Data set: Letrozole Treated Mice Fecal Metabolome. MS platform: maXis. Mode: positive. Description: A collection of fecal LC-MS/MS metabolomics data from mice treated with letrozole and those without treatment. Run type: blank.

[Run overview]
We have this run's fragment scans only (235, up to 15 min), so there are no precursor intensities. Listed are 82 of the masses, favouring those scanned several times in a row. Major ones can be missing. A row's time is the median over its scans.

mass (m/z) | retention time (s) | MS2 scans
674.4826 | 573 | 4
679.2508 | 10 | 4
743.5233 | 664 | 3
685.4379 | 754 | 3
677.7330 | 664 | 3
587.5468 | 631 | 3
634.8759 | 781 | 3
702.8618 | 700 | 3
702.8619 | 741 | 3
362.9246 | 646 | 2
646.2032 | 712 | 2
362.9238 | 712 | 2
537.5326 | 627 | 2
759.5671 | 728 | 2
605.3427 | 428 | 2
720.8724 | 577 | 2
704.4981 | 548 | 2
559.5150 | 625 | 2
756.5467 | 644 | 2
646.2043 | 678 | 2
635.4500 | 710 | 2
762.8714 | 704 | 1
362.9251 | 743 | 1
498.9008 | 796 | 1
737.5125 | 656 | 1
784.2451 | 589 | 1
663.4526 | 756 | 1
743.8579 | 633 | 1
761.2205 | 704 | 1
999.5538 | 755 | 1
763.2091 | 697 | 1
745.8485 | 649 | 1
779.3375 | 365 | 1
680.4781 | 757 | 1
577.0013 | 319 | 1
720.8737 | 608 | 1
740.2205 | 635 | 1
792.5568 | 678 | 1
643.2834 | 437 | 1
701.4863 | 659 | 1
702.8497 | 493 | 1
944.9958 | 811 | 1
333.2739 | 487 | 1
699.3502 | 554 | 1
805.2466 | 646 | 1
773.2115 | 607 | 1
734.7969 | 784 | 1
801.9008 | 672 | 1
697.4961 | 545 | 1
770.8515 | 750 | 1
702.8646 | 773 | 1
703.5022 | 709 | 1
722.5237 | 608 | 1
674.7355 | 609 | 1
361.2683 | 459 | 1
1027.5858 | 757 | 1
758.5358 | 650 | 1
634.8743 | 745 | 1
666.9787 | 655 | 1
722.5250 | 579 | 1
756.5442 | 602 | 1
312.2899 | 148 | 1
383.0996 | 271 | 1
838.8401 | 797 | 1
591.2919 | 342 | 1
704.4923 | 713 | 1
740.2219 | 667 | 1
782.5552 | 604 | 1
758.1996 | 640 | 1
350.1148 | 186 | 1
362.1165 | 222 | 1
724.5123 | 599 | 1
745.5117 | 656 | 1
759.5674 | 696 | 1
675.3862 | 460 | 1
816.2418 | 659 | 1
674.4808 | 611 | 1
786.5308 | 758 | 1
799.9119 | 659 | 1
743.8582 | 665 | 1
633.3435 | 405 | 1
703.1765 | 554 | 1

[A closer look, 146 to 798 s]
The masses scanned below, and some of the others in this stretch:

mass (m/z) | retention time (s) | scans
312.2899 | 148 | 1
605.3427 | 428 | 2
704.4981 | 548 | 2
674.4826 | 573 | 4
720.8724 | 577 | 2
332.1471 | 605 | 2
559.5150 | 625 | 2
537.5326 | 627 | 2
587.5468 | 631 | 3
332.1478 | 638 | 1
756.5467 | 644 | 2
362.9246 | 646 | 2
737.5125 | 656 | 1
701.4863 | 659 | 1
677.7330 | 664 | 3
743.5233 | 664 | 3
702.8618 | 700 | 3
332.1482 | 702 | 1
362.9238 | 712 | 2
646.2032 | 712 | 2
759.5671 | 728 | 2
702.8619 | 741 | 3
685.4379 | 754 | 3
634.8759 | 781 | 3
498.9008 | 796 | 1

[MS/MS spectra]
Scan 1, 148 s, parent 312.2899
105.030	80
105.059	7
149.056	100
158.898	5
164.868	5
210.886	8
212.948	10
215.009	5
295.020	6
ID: Ion formula probably C19H38NO2+. Some main peaks are unassigned, so the spectrum may be mixed.

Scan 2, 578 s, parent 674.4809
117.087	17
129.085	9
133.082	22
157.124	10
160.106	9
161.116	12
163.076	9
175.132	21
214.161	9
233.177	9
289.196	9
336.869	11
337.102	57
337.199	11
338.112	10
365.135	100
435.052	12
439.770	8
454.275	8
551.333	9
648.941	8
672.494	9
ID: Low-mass fragments fit 161.116 C8H17O3+, 160.106 C6H14N3O2+.

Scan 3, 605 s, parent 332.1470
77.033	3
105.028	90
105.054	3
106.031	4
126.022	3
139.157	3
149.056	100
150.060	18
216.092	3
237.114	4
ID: Ion formula probably C18H22NO5+. This ion alone may not settle the call. Some main peaks are unassigned, so the spectrum may be mixed.

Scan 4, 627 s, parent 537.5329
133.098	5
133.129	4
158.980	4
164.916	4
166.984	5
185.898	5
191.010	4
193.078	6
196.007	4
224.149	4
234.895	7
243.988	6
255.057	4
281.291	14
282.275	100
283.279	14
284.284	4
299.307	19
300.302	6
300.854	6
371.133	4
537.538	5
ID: Ion formula probably C34H69N2O2+. This scan alone may not settle the call. (p = 0.72).
Peaks:
- 281.291 C18H37N2+
- 282.275 C18H36NO+
Possible structures for C34H68N2O2 [M+H]+ (probability):
- N-[2-(hexadecanoylamino)ethyl]hexadecanamide, CCCCCCCCCCCCCCCC(=O)NCCNC(=O)CCCCCCCCCCCCCCC (0.24)
- none of these (0.76)

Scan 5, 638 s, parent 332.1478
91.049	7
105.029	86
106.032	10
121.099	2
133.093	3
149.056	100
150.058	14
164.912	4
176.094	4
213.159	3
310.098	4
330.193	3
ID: Ion formula probably C18H22NO5+. The call may need more than this one scan. Some main peaks are unassigned, so the spectrum may be mixed.

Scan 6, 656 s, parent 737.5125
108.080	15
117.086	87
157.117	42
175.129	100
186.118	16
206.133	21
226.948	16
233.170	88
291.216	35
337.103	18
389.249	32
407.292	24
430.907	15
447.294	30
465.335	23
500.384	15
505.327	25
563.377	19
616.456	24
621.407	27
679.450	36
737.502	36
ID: Low-mass fragments fit 108.080 C7H10N+.

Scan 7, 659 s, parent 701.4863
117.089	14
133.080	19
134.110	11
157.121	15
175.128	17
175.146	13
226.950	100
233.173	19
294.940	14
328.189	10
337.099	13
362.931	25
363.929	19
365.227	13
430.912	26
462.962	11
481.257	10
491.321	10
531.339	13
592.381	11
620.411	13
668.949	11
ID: Unassigned.

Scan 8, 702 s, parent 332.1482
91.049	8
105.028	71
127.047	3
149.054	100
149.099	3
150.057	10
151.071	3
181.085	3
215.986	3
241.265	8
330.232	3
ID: Ion formula probably C18H22NO5+. The call may need more than this one scan. Some main peaks are unassigned, so the spectrum may be mixed.

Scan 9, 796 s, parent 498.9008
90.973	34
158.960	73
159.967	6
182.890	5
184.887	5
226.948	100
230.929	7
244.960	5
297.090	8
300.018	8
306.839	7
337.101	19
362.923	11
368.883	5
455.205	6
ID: Likely salt cluster ion. (p = 0.96)

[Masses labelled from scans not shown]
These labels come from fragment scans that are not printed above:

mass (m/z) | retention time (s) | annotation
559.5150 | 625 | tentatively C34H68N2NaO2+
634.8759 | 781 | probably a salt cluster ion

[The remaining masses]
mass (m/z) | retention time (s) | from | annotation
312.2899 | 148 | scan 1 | tentatively C19H38NO2+ (the spectrum may be mixed)
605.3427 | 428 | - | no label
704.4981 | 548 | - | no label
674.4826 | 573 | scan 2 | no label
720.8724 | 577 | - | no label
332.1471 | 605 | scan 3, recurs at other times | tentatively C18H22NO5+ (the spectrum may be mixed) (perhaps background, or a peak's tail)
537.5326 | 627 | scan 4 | tentatively C34H69N2O2+
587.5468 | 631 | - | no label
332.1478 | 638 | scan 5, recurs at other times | tentatively C18H22NO5+ (the spectrum may be mixed) (perhaps background, or a peak's tail)
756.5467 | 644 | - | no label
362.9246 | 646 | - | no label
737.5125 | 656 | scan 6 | no label
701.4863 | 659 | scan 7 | no label
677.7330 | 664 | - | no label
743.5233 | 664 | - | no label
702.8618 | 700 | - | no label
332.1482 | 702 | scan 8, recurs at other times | tentatively C18H22NO5+ (the spectrum may be mixed) (perhaps background, or a peak's tail)
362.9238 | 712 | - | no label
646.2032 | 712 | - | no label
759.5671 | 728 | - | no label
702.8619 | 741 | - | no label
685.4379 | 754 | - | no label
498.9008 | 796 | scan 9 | probably a salt cluster ion